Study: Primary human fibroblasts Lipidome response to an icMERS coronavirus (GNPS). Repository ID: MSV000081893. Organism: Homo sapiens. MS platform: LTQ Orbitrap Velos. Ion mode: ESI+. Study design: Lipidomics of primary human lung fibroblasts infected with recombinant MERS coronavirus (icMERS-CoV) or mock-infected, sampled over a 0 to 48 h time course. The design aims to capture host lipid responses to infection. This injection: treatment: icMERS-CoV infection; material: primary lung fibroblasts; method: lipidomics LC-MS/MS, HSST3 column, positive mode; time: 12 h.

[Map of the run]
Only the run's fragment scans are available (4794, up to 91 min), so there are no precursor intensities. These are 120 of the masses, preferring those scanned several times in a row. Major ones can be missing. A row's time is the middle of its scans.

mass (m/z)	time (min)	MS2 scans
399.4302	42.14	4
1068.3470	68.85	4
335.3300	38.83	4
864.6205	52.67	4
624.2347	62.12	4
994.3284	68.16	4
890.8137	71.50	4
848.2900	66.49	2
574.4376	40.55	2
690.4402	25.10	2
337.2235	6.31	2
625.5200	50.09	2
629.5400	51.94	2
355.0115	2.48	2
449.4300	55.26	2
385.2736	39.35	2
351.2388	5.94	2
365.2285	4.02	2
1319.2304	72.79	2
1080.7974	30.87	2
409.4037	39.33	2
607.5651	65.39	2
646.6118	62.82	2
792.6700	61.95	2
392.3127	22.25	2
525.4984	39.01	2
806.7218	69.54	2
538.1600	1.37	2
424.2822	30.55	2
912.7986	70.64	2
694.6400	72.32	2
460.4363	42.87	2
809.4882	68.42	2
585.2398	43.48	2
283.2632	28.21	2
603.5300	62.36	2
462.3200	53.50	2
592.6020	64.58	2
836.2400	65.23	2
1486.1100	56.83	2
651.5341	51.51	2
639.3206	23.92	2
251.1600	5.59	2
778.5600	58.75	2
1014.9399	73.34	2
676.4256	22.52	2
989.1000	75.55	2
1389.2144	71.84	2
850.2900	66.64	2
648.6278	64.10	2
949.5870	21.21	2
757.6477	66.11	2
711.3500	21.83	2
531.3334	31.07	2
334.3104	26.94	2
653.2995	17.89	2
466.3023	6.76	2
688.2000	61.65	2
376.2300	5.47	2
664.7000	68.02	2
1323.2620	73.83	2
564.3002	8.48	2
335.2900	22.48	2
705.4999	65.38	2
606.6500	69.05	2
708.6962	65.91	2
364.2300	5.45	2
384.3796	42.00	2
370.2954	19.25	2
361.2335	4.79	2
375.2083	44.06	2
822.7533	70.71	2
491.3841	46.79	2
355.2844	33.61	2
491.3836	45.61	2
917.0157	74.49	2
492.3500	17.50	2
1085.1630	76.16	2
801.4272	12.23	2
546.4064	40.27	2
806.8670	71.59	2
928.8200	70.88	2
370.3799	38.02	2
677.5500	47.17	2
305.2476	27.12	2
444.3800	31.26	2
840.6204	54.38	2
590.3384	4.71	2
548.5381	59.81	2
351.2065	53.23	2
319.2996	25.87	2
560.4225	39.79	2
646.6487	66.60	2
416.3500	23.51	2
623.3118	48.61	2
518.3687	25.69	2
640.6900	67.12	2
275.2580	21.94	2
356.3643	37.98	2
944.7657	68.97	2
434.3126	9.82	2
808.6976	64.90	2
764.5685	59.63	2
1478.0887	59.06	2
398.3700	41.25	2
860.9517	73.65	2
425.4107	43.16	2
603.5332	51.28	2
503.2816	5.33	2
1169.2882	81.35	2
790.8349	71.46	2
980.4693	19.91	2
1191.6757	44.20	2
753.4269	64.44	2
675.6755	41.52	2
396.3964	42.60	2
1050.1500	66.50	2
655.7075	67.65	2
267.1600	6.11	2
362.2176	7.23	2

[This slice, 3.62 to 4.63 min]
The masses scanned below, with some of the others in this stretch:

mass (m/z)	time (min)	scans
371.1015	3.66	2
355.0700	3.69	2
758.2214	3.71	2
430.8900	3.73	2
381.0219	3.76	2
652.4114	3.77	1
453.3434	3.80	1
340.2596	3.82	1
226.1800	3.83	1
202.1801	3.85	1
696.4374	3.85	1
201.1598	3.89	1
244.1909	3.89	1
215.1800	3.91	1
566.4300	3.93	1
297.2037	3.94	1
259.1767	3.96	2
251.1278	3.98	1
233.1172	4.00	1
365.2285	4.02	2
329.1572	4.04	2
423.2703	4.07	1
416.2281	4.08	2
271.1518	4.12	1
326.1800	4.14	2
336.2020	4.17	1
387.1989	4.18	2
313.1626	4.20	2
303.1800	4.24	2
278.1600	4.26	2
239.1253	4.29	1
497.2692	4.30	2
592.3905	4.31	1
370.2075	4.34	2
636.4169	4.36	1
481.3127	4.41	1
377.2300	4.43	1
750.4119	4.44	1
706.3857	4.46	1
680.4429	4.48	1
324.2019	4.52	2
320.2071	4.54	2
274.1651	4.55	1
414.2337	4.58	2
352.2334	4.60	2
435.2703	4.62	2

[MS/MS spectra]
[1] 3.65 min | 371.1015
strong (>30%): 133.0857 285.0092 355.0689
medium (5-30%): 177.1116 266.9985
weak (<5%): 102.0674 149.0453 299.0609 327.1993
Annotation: Likely siloxane background ion.

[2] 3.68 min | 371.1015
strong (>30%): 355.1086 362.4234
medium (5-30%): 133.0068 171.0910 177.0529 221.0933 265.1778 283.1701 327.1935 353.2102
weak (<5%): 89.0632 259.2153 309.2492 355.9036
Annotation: Likely siloxane background ion. A better scan would help confirm this.

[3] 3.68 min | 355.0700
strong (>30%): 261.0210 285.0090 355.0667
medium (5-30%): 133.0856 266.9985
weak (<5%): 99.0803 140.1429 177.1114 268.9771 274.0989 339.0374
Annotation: Likely siloxane background ion.

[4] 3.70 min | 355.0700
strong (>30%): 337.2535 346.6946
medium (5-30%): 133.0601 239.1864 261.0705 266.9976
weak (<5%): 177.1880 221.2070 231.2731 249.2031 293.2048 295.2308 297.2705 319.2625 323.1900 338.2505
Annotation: Likely siloxane background ion. A better scan would help confirm this.

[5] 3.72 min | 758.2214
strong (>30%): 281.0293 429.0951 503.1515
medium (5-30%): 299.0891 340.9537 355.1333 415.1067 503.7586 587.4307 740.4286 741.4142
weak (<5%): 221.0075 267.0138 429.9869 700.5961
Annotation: Likely siloxane background ion. A better scan would help confirm this.

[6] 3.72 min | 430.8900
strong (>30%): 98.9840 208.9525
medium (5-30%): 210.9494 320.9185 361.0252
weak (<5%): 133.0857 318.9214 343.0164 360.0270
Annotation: Likely inorganic or metal-containing ion.

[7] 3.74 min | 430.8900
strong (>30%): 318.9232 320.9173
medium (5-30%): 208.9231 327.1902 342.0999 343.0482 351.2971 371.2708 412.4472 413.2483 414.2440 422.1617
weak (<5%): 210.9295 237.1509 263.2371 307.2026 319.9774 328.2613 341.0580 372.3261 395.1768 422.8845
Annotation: Likely inorganic or metal-containing ion. A better scan would help confirm this.

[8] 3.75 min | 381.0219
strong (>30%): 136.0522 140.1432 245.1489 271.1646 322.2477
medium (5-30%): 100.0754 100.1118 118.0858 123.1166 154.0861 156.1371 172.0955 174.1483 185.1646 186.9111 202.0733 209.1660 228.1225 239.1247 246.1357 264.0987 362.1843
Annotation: By mass alone: 140.1432 C9H18N+, 123.1166 C9H15+, 118.0858 C5H12NO2+, 100.1118 C6H14N+. Formula: undetermined. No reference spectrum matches.

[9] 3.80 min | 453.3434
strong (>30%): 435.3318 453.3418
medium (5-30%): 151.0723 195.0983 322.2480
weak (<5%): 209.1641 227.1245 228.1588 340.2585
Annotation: [M+H]+ of C24H44N4O4; best candidate, uncertain: O=C1CCCCCNC(=O)CCCCCNC(=O)CCCCCNC(=O)CCCCCN1.
Peak assignments: 151.0723 = C4H11N2O4+ | 209.1641 = C12H21N2O+ | 322.2480 = C18H32N3O2+ loss of C6H13NO2 | 340.2585 = C18H34N3O3+ loss of C6H11NO | 435.3318 = C24H43N4O3+ loss of H2O | 453.3418 = C24H45N4O4+ (precursor)
Possible structures for C24H44N4O4 [M+H]+ (probability): O=C1CCCCCNC(=O)CCCCCNC(=O)CCCCCNC(=O)CCCCCN1: 62% | other: 38%

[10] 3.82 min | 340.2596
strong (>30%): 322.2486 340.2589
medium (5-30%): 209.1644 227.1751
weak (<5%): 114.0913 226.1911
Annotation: [M+H]+ of C18H33N3O3, probably O=C1CCCCCNC(=O)CCCCCNC(=O)CCCCCN1. Likely class: Lactams.
Peak assignments: 209.1644 = C12H21N2O+ loss of C6H13NO2 | 227.1751 = C12H23N2O2+ loss of C6H11NO | 322.2486 = C18H32N3O2+ loss of H2O | 340.2589 = C18H34N3O3+ (precursor)
Possible structures for C18H33N3O3 [M+H]+ (probability): O=C1CCCCCNC(=O)CCCCCNC(=O)CCCCCN1: 75% | other: 25%

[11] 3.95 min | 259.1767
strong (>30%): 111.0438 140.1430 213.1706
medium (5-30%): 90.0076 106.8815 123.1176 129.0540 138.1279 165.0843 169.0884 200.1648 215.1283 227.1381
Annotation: Neutral losses: CH2O2 to 213.1706. Candidate ion formulas, none certain: C11H23N4O3+ 0.82. Top candidate: [M+H]+ of C11H22N4O3. If C11H23N4O3+: fragments: 213.1706 C10H21N4O+, 140.1430 C9H18N+, 138.1279 C9H16N+, 129.0540 C6H9O3+, 123.1176 C9H15+, 111.0438 C6H7O2+, 90.0076 C4N3+. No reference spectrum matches.

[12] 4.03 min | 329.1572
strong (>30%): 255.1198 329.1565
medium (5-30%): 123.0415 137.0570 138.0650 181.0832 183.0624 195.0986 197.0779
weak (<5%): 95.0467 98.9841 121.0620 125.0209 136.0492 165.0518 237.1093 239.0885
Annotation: Candidate ion formulas, none certain: C14H26NaO7+ 0.11. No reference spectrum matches.

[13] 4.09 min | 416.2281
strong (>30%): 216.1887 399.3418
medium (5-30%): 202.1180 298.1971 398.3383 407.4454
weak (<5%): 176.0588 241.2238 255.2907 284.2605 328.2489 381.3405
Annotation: Composition C20H34NO8+; not identified further. A better scan would help confirm this.

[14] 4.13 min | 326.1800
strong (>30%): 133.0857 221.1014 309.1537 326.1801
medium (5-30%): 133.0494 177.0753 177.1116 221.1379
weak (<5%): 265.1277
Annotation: [M+NH4]+ of C13H24O8; best candidate, uncertain: 1,3,6,9,12,15,18-heptaoxacycloicosan-2-one, O=C1OCCOCCOCCOCCOCCOCCO1.
Peak assignments: 133.0494 = C5H9O4+ loss of C8H19NO4 | 133.0857 = C6H13O3+ loss of C7H15NO5 | 177.0753 = C7H13O5+ loss of C6H15NO3 | 177.1116 = C8H17O4+ loss of C5H11NO4 | 221.1014 = C9H17O6+ loss of C4H11NO2 | 221.1379 = C10H21O5+ loss of C3H7NO3 | 309.1537 = C13H25O8+ loss of NH3 | 326.1801 = C13H28NO8+ (precursor)
Possible structures for C13H24O8 [M+NH4]+ (probability): 1,3,6,9,12,15,18-heptaoxacycloicosan-2-one, O=C1OCCOCCOCCOCCOCCOCCO1: 70% | 1,4,7,10,13,16-hexaoxacyclooctadecane-2-carboxylic acid, O=C(O)C1COCCOCCOCCOCCOCCO1: 5% | other: 25%

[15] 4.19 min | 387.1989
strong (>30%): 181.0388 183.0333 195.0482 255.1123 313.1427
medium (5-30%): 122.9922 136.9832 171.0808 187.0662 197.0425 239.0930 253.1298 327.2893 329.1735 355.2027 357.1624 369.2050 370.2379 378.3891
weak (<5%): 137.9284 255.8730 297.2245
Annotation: Best ion formula, uncertain: C17H32NaO8+. A better scan would help confirm this.

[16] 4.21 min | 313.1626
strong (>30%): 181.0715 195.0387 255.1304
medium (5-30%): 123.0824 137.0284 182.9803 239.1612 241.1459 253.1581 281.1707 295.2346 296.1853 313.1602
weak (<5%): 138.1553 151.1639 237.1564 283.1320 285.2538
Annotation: Best ion formula, uncertain: C14H26NaO6+. A better scan would help confirm this.

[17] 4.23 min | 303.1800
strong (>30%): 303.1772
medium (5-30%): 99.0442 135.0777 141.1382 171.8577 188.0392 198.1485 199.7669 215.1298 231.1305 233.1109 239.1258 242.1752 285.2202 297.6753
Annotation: Best ion formula, uncertain: C15H27O6+. This ion alone may not settle the call.

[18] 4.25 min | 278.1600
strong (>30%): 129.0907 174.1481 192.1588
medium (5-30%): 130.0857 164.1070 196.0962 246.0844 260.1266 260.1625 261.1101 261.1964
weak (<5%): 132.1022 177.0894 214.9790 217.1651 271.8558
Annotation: Neutral losses: C3H2O3 to 192.1588. Candidate ion formulas, none certain: C12H24NO6+ 0.59. If C12H24NO6+: peaks explained: 196.0962 C10H14NO3+, 192.1588 C9H22NO3+, 174.1481 C9H20NO2+, 164.1070 C10H14NO+, 132.1022 C6H14NO2+, 130.0857 C6H12NO2+, 129.0907 C7H13O2+. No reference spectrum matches.

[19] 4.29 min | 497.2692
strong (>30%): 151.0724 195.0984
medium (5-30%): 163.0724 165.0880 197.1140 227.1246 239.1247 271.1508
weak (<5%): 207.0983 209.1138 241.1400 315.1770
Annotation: Candidate ion formulas, none certain: C24H42NaO9+ 0.20. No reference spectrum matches.

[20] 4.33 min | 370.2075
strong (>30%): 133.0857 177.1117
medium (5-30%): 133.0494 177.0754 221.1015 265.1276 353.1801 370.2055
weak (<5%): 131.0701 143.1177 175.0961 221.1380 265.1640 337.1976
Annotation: Neutral losses: NH3 to 353.1801. Candidate ion formulas, none certain: C15H32NO9+ 0.57. Top candidate: [M+NH4]+ of C15H28O9. If C15H32NO9+: assigned product ions: 353.1801 C15H29O9+, 265.1640 C12H25O6+, 265.1276 C11H21O7+, 221.1015 C9H17O6+, 177.1117 C8H17O4+, 177.0754 C7H13O5+, 133.0857 C6H13O3+, 133.0494 C5H9O4+. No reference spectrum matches.

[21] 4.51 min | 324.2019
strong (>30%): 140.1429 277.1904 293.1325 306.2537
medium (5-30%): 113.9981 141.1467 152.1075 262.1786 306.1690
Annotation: By mass alone: 152.1075 C9H14NO+, 140.1429 C9H18N+. Formula: undetermined. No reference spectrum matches.

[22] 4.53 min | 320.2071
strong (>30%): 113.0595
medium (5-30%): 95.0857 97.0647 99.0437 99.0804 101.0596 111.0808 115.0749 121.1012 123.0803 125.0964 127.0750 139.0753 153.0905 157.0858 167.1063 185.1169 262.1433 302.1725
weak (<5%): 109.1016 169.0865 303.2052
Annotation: Likely formula C15H26O6 ([M+NH4]+, ion C15H30NO6+).
Peak assignments: 95.0857 = C7H11+ | 97.0647 = C6H9O+ | 99.0437 = C5H7O2+ | 99.0804 = C6H11O+ | 101.0596 = C5H9O2+ | 109.1016 = C8H13+ | 111.0808 = C7H11O+ | 113.0595 = C6H9O2+ | 115.0749 = C6H11O2+ | 121.1012 = C9H13+ | 123.0803 = C8H11O+ | 125.0964 = C8H13O+ loss of C7H17NO5 | 127.0750 = C7H11O2+ loss of C8H19NO4 | 139.0753 = C8H11O2+ | 153.0905 = C9H13O2+ | 157.0858 = C8H13O3+ loss of C7H17NO3 | 167.1063 = C10H15O2+ | 169.0865 = C9H13O3+ | 185.1169 = C10H17O3+ loss of C5H13NO3
Possible structures for C15H26O6 [M+NH4]+ (probability): CC1(C)OCC(C2OC(C)(C)OC2C2COC(C)(C)O2)O1: 21% | other: 79%

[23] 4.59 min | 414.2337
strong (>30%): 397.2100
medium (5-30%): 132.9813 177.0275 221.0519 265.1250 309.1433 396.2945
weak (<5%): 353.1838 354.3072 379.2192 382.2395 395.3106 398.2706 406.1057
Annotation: Formula: undetermined. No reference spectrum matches.

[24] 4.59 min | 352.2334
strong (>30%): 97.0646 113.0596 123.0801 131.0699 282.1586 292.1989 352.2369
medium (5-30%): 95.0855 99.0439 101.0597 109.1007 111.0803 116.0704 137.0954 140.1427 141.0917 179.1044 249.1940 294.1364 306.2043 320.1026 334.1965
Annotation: By mass alone: 141.0917 C8H13O2+, 140.1427 C9H18N+, 116.0704 C5H10NO2+, 109.1007 C8H13+, 95.0855 C7H11+. Formula: undetermined. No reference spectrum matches.

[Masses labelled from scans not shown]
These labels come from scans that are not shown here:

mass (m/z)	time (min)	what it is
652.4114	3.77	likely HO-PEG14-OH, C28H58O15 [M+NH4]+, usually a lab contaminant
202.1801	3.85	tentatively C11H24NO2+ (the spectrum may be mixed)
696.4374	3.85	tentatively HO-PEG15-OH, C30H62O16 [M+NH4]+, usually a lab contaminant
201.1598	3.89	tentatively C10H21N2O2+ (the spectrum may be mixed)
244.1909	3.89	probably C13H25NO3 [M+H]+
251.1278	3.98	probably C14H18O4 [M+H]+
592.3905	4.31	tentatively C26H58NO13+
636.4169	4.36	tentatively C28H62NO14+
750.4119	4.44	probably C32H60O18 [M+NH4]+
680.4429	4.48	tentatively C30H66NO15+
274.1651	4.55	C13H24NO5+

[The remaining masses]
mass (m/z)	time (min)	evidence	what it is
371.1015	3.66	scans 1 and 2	probably a siloxane background ion
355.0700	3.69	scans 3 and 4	probably a siloxane background ion
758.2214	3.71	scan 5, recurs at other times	probably a siloxane background ion (perhaps background, or a peak's tail)
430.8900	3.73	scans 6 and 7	probably an inorganic or metal-containing ion
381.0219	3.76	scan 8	unlabelled
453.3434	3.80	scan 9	tentatively O=C1CCCCCNC(=O)CCCCCNC(=O)CCCCCNC(=O)CCCCCN1, C24H44N4O4 [M+H]+, usually a lab contaminant
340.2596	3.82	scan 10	likely O=C1CCCCCNC(=O)CCCCCNC(=O)CCCCCN1, C18H33N3O3 [M+H]+, usually a lab contaminant
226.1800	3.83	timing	probably [M+H-H2O]+ of the molecule that gives 244.1909 (C13H25NO3)
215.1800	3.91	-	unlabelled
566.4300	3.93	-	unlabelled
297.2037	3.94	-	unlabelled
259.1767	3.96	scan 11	unlabelled
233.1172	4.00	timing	probably [M+H-H2O]+ of the molecule that gives 251.1278 (C14H18O4)
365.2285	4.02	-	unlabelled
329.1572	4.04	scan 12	unlabelled
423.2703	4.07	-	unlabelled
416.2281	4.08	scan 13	probably C20H34NO8+
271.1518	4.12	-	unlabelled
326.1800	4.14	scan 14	tentatively 1,3,6,9,12,15,18-heptaoxacycloicosan-2-one, C13H24O8 [M+NH4]+, usually a lab contaminant
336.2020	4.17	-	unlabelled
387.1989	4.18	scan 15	tentatively C17H32NaO8+
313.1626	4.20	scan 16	tentatively C14H26NaO6+
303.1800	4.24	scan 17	tentatively C15H27O6+
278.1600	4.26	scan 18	unlabelled
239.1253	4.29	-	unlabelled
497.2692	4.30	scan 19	unlabelled
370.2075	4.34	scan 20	unlabelled
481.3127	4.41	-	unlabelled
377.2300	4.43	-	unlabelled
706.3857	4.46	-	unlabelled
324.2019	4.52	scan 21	unlabelled
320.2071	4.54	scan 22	probably C15H26O6 [M+NH4]+
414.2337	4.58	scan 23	unlabelled
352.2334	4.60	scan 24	unlabelled
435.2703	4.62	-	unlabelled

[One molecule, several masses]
- At 3.89 min, 2 masses probably come from one molecule, C13H25NO3: 244.1909 [M+H]+ and 226.1800 [M+H-H2O]+.
- At 3.98 min, 2 masses probably come from one molecule, C14H18O4: 251.1278 [M+H]+ and 233.1172 [M+H-H2O]+.